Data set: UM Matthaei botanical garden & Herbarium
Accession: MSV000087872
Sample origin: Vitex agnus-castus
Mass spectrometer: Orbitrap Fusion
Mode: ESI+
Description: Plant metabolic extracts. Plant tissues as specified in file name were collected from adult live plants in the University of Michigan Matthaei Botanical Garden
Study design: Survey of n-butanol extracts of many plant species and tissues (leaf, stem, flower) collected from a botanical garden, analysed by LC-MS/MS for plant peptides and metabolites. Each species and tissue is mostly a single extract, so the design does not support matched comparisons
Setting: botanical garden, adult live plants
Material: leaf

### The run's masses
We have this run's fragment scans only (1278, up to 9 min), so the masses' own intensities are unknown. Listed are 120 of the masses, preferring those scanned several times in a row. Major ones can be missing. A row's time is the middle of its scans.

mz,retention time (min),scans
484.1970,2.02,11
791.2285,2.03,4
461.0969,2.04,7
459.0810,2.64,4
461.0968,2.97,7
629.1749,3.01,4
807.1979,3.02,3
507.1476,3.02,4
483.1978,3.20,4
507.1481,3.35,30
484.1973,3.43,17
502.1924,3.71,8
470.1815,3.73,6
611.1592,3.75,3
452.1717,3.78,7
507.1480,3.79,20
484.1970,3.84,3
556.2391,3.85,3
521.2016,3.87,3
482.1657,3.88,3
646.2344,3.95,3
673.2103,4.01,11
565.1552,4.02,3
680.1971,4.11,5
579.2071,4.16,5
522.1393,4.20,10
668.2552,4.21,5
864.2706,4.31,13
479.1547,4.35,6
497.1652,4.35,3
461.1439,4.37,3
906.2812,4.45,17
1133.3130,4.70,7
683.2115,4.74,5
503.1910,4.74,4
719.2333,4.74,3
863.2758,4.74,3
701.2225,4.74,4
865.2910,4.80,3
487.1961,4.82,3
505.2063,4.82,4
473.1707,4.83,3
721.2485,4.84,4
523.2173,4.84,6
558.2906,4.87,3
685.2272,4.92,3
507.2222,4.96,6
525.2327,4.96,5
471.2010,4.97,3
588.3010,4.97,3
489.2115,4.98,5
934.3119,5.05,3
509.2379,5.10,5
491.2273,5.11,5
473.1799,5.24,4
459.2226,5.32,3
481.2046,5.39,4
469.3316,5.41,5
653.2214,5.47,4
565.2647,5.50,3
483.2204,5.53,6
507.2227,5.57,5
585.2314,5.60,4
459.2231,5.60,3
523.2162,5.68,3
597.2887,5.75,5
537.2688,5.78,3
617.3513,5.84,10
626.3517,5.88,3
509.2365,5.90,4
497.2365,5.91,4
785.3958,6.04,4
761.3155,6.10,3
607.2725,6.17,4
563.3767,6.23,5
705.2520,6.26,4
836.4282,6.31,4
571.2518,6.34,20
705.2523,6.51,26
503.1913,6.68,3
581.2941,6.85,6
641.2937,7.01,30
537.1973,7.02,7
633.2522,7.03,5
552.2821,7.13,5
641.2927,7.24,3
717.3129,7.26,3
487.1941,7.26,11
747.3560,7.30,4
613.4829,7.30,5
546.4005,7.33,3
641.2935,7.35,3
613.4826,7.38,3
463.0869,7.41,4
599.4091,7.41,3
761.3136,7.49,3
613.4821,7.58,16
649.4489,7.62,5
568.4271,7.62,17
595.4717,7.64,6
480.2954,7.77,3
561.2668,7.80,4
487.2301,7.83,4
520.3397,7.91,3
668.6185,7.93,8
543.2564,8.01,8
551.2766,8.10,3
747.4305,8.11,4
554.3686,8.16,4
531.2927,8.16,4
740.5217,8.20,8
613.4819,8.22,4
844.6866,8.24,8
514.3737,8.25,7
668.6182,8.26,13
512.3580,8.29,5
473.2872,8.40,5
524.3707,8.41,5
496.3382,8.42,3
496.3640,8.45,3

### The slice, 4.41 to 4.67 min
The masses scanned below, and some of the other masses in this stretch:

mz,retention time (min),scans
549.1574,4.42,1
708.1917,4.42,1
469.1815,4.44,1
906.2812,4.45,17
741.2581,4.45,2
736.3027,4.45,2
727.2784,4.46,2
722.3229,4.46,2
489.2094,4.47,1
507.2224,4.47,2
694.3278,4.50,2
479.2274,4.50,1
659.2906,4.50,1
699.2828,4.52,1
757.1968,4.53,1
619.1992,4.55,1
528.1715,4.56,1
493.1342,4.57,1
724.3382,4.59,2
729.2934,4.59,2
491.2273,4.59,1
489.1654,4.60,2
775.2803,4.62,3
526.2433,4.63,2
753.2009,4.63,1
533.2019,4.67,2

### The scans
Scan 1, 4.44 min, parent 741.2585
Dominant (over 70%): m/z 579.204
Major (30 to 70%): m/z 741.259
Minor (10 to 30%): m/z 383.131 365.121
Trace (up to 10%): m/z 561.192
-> Ion C32H46NaO18+, likely [M+Na]+ of C32H46O18; structure open.
Assigned peaks: 741.259: C32H46NaO18+ precursor; 579.204: C26H36NaO13+ (loss of C6H10O5); 561.192: C26H34NaO12+ (loss of C6H12O6); 383.131: C16H24NaO9+; 365.121: C16H22NaO8+

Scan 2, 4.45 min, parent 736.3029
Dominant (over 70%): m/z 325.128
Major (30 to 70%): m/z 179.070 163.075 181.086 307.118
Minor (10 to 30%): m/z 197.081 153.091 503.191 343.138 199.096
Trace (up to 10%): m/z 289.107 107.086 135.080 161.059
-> Elutes with scan 1, and the two masses fit one molecule, C32H46O18, as [M+Na]+ there and [M+NH4]+ here. The ion is then C32H50NO18+.
Assigned peaks: 343.138: C16H23O8+; 325.128: C16H21O7+; 307.118: C16H19O6+; 289.107: C16H17O5+; 199.096: C10H15O4+; 197.081: C10H13O4+; 181.086: C10H13O3+; 179.070: C10H11O3+; 163.075: C10H11O2+; 161.059: C10H9O2+; 153.091: C9H13O2+; 135.080: C9H11O+; 107.086: C8H11+

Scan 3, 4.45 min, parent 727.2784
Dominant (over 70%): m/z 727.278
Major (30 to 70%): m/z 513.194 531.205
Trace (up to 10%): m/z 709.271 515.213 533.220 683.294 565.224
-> Ion C32H48NaO17+, likely [M+Na]+ of C32H48O17; structure open. Class: Prenol lipids.
Chance of each structure for C32H48O17 [M+Na]+: C=CC(C)(CCC=C(C)C(=O)OCC1OC(OC2OC=C(C(=O)O)C3CCC(C)(O)C23)C(O)C(O)C1O)OC1OC(CO)C(O)C(O)C1O (in silico) (5%); CC(=CCO)CCC=C(C)C(=O)OCC1OC(OC2OC=C(C(=O)O)C3CCC(C)(O)C23)C(O)C(O)C1OC1OC(CO)C(O)C(O)C1O (in silico) (5%); other (90%)
Assigned peaks: 727.278: C32H48NaO17+ precursor; 709.271: C32H46NaO16+ (loss of H2O); 565.224: C26H38NaO12+ (loss of C6H10O5); 533.220: C22H38NaO13+ (loss of C10H10O4); 513.194: C22H34NaO12+

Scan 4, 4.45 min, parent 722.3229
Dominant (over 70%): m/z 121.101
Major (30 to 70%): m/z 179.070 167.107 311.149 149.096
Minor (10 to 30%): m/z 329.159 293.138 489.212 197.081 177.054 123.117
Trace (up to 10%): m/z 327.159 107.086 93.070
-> Appears at about the same time as scan 3, and the two masses fit one molecule, C32H48O17, as [M+Na]+ there and [M+NH4]+ here. So this ion is probably C32H52NO17+.
Assigned peaks: 329.159: C16H25O7+; 327.159: C20H23O4+; 311.149: C16H23O6+; 293.138: C16H21O5+; 197.081: C10H13O4+; 179.070: C10H11O3+; 177.054: C10H9O3+; 167.107: C10H15O2+; 149.096: C10H13O+; 123.117: C9H15+; 121.101: C9H13+; 107.086: C8H11+; 93.070: C7H9+

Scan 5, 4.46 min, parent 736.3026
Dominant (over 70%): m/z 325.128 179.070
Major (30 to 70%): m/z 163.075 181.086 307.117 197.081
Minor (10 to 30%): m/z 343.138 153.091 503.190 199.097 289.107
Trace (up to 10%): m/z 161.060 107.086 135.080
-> Comes out with scan 1, and together they fit one molecule, C32H46O18, as [M+Na]+ there and [M+NH4]+ here. That would make the ion C32H50NO18+.
Assigned peaks: 343.138: C16H23O8+; 325.128: C16H21O7+; 307.117: C16H19O6+; 289.107: C16H17O5+; 199.097: C10H15O4+; 197.081: C10H13O4+; 181.086: C10H13O3+; 179.070: C10H11O3+; 163.075: C10H11O2+; 161.060: C10H9O2+; 153.091: C9H13O2+; 135.080: C9H11O+; 107.086: C8H11+

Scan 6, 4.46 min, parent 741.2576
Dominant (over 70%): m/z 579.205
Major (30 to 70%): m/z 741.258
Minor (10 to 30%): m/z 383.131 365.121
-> Ion C32H46NaO18+, likely [M+Na]+ of C32H46O18; structure open.
Assigned peaks: 741.258: C32H46NaO18+ precursor; 579.205: C26H36NaO13+ (loss of C6H10O5); 383.131: C16H24NaO9+; 365.121: C16H22NaO8+

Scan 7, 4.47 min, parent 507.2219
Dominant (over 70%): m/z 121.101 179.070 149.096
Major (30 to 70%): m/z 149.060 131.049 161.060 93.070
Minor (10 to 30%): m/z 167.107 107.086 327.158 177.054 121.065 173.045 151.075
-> The ion is C26H35O10+.
Assigned peaks: 327.158: C20H23O4+ (loss of C6H12O6); 179.070: C10H11O3+; 177.054: C10H9O3+; 173.045: C7H9O5+; 167.107: C10H15O2+; 161.060: C10H9O2+; 151.075: C9H11O2+; 149.096: C10H13O+; 149.060: C9H9O2+; 131.049: C9H7O+; 121.101: C9H13+; 121.065: C8H9O+; 107.086: C8H11+; 93.070: C7H9+

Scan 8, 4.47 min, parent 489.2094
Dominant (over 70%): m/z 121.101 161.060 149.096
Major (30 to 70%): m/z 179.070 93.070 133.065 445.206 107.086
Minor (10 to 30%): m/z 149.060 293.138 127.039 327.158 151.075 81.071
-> The ion is C26H33O9+.
Assigned peaks: 327.158: C20H23O4+ (loss of C6H10O5); 293.138: C16H21O5+ (loss of C10H12O4); 179.070: C10H11O3+; 161.060: C10H9O2+; 151.075: C9H11O2+; 149.096: C10H13O+; 149.060: C9H9O2+; 133.065: C9H9O+; 127.039: C6H7O3+; 121.101: C9H13+; 107.086: C8H11+; 93.070: C7H9+; 81.071: C6H9+

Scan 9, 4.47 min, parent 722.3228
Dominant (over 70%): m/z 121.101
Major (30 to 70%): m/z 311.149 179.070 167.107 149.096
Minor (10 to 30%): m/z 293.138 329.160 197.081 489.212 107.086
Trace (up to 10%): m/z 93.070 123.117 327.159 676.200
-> Elutes with scan 3, and the two masses fit one molecule, C32H48O17, as [M+Na]+ there and [M+NH4]+ here. So this ion is probably C32H52NO17+.
Assigned peaks: 329.160: C16H25O7+; 327.159: C20H23O4+; 311.149: C16H23O6+; 293.138: C16H21O5+; 197.081: C10H13O4+; 179.070: C10H11O3+; 167.107: C10H15O2+; 149.096: C10H13O+; 123.117: C9H15+; 121.101: C9H13+; 107.086: C8H11+; 93.070: C7H9+

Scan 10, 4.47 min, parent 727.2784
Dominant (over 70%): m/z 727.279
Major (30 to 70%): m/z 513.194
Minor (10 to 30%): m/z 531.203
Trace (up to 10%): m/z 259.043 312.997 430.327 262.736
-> Tentative composition C32H48NaO17+.
Assigned peaks: 727.279: C32H48NaO17+ precursor; 531.203: C22H36NaO13+ (loss of C10H12O4); 513.194: C22H34NaO12+; 259.043: C8H12NaO8+

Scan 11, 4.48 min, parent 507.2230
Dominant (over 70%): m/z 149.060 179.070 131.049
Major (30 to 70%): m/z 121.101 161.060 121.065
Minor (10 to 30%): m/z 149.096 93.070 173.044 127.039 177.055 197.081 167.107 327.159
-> The ion is C26H35O10+.
Assigned peaks: 327.159: C20H23O4+ (loss of C6H12O6); 197.081: C10H13O4+; 179.070: C10H11O3+; 177.055: C10H9O3+; 173.044: C7H9O5+; 167.107: C10H15O2+; 161.060: C10H9O2+; 149.096: C10H13O+; 149.060: C9H9O2+; 131.049: C9H7O+; 127.039: C6H7O3+; 121.101: C9H13+; 121.065: C8H9O+; 93.070: C7H9+

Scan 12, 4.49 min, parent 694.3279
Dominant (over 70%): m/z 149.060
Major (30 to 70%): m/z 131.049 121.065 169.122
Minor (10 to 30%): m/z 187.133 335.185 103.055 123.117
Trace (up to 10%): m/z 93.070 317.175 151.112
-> Ion C31H52NO16+, likely [M+NH4]+ of C31H48O16; structure open.
Chance of each structure for C31H48O16 [M+NH4]+: CC(=CCCC(C)CCOC1OC(CO)C(O)C(O)C1O)C(=O)OCC1=CC(O)C2C=COC(OC3OC(CO)C(O)C(O)C3O)C12 (in silico) (11%); other (89%)
Assigned peaks: 335.185: C19H27O5+; 317.175: C19H25O4+; 187.133: C10H19O3+; 169.122: C10H17O2+; 151.112: C10H15O+; 149.060: C9H9O2+; 131.049: C9H7O+; 123.117: C9H15+; 121.065: C8H9O+; 103.055: C8H7+; 93.070: C7H9+

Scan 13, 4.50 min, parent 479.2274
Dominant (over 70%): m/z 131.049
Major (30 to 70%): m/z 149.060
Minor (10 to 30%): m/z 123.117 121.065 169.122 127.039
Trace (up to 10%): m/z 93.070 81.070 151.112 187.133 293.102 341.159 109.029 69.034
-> The ion is C25H35O9+.
Assigned peaks: 341.159: C17H25O7+ (loss of C8H10O2); 293.102: C15H17O6+ (loss of C10H18O3); 187.133: C10H19O3+; 169.122: C10H17O2+; 151.112: C10H15O+; 149.060: C9H9O2+; 131.049: C9H7O+; 127.039: C6H7O3+; 123.117: C9H15+; 121.065: C8H9O+; 109.029: C6H5O2+; 93.070: C7H9+; 81.070: C6H9+; 69.034: C4H5O+

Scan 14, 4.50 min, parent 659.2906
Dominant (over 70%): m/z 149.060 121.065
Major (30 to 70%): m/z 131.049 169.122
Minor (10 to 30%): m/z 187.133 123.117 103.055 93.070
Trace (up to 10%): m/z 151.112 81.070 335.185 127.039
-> Comes out with scan 12, and together they fit one molecule, C31H48O16, as [M+NH4]+ there and [M+H-H2O]+ here. That would make the ion C31H47O15+.
Assigned peaks: 335.185: C19H27O5+; 187.133: C10H19O3+; 169.122: C10H17O2+; 151.112: C10H15O+; 149.060: C9H9O2+; 131.049: C9H7O+; 127.039: C6H7O3+; 123.117: C9H15+; 121.065: C8H9O+; 103.055: C8H7+; 93.070: C7H9+; 81.070: C6H9+

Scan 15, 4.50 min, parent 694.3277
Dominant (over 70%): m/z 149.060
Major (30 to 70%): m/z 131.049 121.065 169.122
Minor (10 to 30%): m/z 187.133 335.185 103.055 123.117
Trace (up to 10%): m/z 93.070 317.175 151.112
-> Ion C31H52NO16+, likely [M+NH4]+ of C31H48O16; structure open. Class: Prenol lipids.
Chance of each structure for C31H48O16 [M+NH4]+: CC(=CCCC(C)CCOC1OC(CO)C(O)C(O)C1O)C(=O)OCC1=CC(O)C2C=COC(OC3OC(CO)C(O)C(O)C3O)C12 (in silico) (11%); other (89%)
Assigned peaks: 335.185: C19H27O5+; 317.175: C19H25O4+; 187.133: C10H19O3+; 169.122: C10H17O2+; 151.112: C10H15O+; 149.060: C9H9O2+; 131.049: C9H7O+; 123.117: C9H15+; 121.065: C8H9O+; 103.055: C8H7+; 93.070: C7H9+

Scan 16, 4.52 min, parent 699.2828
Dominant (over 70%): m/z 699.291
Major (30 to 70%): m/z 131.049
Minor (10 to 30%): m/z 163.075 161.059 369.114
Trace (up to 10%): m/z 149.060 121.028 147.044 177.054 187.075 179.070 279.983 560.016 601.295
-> Elutes with scan 12, and together they fit one molecule, C31H48O16, as [M+NH4]+ there and [M+Na]+ here. Without that clue: Ranked ion formulas (unconfirmed): C28H47N2O18+ 0.14.

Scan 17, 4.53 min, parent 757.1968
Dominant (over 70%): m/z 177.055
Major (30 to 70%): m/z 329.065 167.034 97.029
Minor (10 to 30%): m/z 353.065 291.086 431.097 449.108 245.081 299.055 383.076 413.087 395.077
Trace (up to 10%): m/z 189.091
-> Ion C36H37O18+, likely [M+H]+ of C36H36O18; structure open.
Chance of each structure for C36H36O18 [M+H]+: COc1cc(C=CC(=O)OCC2(O)COC(OC3C(c4c(O)cc5oc(-c6ccc(O)c(O)c6)cc(=O)c5c4O)OC(CO)C(O)C3O)C2O)ccc1O (in silico) (21%); other (79%)
Assigned peaks: 449.108: C21H21O11+; 431.097: C21H19O10+; 413.087: C21H17O9+; 395.077: C21H15O8+; 383.076: C20H15O8+; 353.065: C19H13O7+; 329.065: C17H13O7+; 299.055: C16H11O6+; 291.086: C15H15O6+; 245.081: C14H13O4+; 189.091: C12H13O2+; 177.055: C10H9O3+; 167.034: C8H7O4+; 97.029: C5H5O2+

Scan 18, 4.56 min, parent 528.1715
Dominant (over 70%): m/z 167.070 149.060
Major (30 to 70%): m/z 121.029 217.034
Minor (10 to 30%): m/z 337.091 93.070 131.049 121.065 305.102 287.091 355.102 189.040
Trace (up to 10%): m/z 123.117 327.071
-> Tentative composition C23H30NO13+.
Assigned peaks: 355.102: C16H19O9+ (loss of C7H11NO4); 337.091: C16H17O8+ (loss of C7H13NO5); 327.071: C14H15O9+; 305.102: C16H17O6+; 287.091: C16H15O5+; 217.034: C8H9O7+; 189.040: C7H9O6+; 167.070: C9H11O3+; 149.060: C9H9O2+; 131.049: C9H7O+; 123.117: C9H15+; 121.065: C8H9O+; 121.029: C7H5O2+; 93.070: C7H9+

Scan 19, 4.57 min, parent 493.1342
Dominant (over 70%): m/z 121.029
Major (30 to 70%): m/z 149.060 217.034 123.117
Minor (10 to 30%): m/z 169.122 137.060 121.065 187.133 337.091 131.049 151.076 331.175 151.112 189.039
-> The ion is C23H25O12+.
Assigned peaks: 337.091: C16H17O8+ (loss of C7H8O4); 217.034: C8H9O7+; 189.039: C7H9O6+; 169.122: C10H17O2+; 151.112: C10H15O+; 151.076: C9H11O2+; 149.060: C9H9O2+; 137.060: C8H9O2+; 131.049: C9H7O+; 123.117: C9H15+; 121.065: C8H9O+; 121.029: C7H5O2+

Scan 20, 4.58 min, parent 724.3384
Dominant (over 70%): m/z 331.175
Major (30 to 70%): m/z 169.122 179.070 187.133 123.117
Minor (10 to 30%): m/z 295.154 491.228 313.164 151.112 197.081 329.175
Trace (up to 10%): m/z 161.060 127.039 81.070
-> Ion C32H54NO17+, likely [M+NH4]+ of C32H50O17; structure open.
Assigned peaks: 331.175: C16H27O7+; 329.175: C20H25O4+; 313.164: C16H25O6+; 295.154: C16H23O5+; 197.081: C10H13O4+; 187.133: C10H19O3+; 179.070: C10H11O3+; 169.122: C10H17O2+; 161.060: C10H9O2+; 151.112: C10H15O+; 127.039: C6H7O3+; 123.117: C9H15+; 81.070: C6H9+

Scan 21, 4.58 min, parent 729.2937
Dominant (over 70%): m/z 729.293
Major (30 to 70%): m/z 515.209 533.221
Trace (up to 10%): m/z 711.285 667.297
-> Appears at about the same time as scan 20, and the two masses fit one molecule, C32H50O17, as [M+NH4]+ there and [M+Na]+ here. The ion is then C32H50NaO17+.
Assigned peaks: 729.293: C32H50NaO17+ precursor; 711.285: C32H48NaO16+ (loss of H2O); 667.297: C31H48NaO14+ (loss of CH2O3); 533.221: C22H38NaO13+ (loss of C10H12O4); 515.209: C22H36NaO12+

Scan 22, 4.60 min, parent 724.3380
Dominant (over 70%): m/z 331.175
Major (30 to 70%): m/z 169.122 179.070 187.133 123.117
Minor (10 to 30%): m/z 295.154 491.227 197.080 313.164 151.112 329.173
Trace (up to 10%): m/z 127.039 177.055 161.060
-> Ion C32H54NO17+, likely [M+NH4]+ of C32H50O17; structure open.
Assigned peaks: 331.175: C16H27O7+; 313.164: C16H25O6+; 295.154: C16H23O5+; 197.080: C10H13O4+; 187.133: C10H19O3+; 179.070: C10H11O3+; 177.055: C10H9O3+; 169.122: C10H17O2+; 161.060: C10H9O2+; 151.112: C10H15O+; 127.039: C6H7O3+; 123.117: C9H15+

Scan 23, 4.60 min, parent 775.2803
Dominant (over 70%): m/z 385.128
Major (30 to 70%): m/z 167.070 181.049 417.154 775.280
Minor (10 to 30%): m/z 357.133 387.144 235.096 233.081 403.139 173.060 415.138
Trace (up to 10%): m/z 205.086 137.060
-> The ion is C38H47O17+. Class: Lignan glycosides.
Assigned peaks: 775.280: C38H47O17+ precursor; 417.154: C22H25O8+; 415.138: C22H23O8+; 403.139: C21H23O8+; 387.144: C21H23O7+; 385.128: C21H21O7+; 357.133: C20H21O6+; 235.096: C13H15O4+; 233.081: C13H13O4+; 205.086: C12H13O3+; 181.049: C9H9O4+; 173.060: C11H9O2+; 167.070: C9H11O3+; 137.060: C8H9O2+

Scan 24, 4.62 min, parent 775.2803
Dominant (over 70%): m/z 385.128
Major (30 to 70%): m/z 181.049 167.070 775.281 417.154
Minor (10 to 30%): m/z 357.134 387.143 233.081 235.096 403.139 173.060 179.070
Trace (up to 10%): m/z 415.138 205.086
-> The ion is C38H47O17+.
Assigned peaks: 775.281: C38H47O17+ precursor; 417.154: C22H25O8+; 415.138: C22H23O8+; 403.139: C21H23O8+; 387.143: C21H23O7+; 385.128: C21H21O7+; 357.134: C20H21O6+; 235.096: C13H15O4+; 233.081: C13H13O4+; 205.086: C12H13O3+; 181.049: C9H9O4+; 179.070: C10H11O3+; 173.060: C11H9O2+; 167.070: C9H11O3+

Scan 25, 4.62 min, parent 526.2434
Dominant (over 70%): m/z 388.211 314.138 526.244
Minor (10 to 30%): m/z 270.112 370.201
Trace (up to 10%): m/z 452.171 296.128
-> Tentative composition C29H36NO8+.
Assigned peaks: 526.244: C29H36NO8+ precursor; 452.171: C25H26NO7+ (loss of C4H10O); 388.211: C22H30NO5+ (loss of C7H6O3); 370.201: C22H28NO4+ (loss of C7H8O4); 314.138: C18H20NO4+; 296.128: C18H18NO3+; 270.112: C16H16NO3+

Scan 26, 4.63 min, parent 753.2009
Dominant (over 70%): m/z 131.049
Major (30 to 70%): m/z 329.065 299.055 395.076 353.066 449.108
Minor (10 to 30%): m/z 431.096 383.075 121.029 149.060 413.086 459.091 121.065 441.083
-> Ranked ion formulas (unconfirmed): C37H37O17+ 0.66. Top candidate: [M+H]+ of C37H36O17. If C37H37O17+: fragments: 459.091 C22H19O11+, 449.108 C21H21O11+, 441.083 C22H17O10+, 431.096 C21H19O10+, 413.086 C21H17O9+, 395.076 C21H15O8+, 383.075 C20H15O8+, 353.066 C19H13O7+, 329.065 C17H13O7+, 299.055 C16H11O6+, 149.060 C9H9O2+, 131.049 C9H7O+, 121.065 C8H9O+, 121.029 C7H5O2+.

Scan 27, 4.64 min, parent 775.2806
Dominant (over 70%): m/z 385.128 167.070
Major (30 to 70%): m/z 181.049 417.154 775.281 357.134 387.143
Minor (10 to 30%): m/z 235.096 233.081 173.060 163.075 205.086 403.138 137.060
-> The ion is C38H47O17+.
Assigned peaks: 775.281: C38H47O17+ precursor; 417.154: C22H25O8+; 403.138: C21H23O8+; 387.143: C21H23O7+; 385.128: C21H21O7+; 357.134: C20H21O6+; 235.096: C13H15O4+; 233.081: C13H13O4+; 205.086: C12H13O3+; 181.049: C9H9O4+; 173.060: C11H9O2+; 167.070: C9H11O3+; 163.075: C10H11O2+; 137.060: C8H9O2+

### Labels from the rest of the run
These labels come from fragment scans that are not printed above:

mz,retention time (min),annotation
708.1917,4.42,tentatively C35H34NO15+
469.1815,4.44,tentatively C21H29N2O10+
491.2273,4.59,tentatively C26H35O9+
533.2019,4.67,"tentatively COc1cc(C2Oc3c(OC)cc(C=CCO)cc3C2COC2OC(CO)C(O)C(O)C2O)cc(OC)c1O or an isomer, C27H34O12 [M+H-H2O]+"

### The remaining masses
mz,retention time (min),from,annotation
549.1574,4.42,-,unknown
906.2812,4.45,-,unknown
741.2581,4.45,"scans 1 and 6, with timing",probably [M+Na]+ of the molecule that gives 736.3027 (C32H46O18)
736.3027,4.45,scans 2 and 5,probably C32H46O18 [M+NH4]+
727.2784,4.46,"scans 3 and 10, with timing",probably [M+Na]+ of the molecule that gives 722.3229 (C32H48O17)
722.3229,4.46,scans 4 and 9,probably C32H48O17 [M+NH4]+
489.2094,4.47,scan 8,C26H33O9+
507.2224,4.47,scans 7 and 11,C26H35O10+
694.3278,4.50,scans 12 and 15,probably C31H48O16 [M+NH4]+
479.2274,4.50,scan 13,C25H35O9+
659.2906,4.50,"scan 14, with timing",probably [M+H-H2O]+ of the molecule that gives 694.3278 (C31H48O16)
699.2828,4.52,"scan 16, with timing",probably [M+Na]+ of the molecule that gives 694.3278 (C31H48O16)
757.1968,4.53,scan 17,probably C36H36O18 [M+H]+
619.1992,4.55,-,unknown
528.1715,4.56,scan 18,tentatively C23H30NO13+
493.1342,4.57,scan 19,C23H25O12+
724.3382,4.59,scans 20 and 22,probably C32H50O17 [M+NH4]+
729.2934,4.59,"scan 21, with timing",probably [M+Na]+ of the molecule that gives 724.3382 (C32H50O17)
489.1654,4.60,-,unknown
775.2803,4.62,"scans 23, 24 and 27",C38H47O17+
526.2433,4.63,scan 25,tentatively C29H36NO8+
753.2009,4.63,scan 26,unknown

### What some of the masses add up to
- At 4.45 min, 2 masses probably come from one molecule, C32H46O18: 736.3027 [M+NH4]+ and 741.2581 [M+Na]+.
- At 4.46 min, 2 masses probably come from one molecule, C32H48O17: 722.3229 [M+NH4]+ and 727.2784 [M+Na]+.
- At 4.50 min, 3 masses probably come from one molecule, C31H48O16: 694.3278 [M+NH4]+, 699.2828 [M+Na]+ and 659.2906 [M+H-H2O]+.
- At 4.59 min, 2 masses probably come from one molecule, C32H50O17: 724.3382 [M+NH4]+ and 729.2934 [M+Na]+.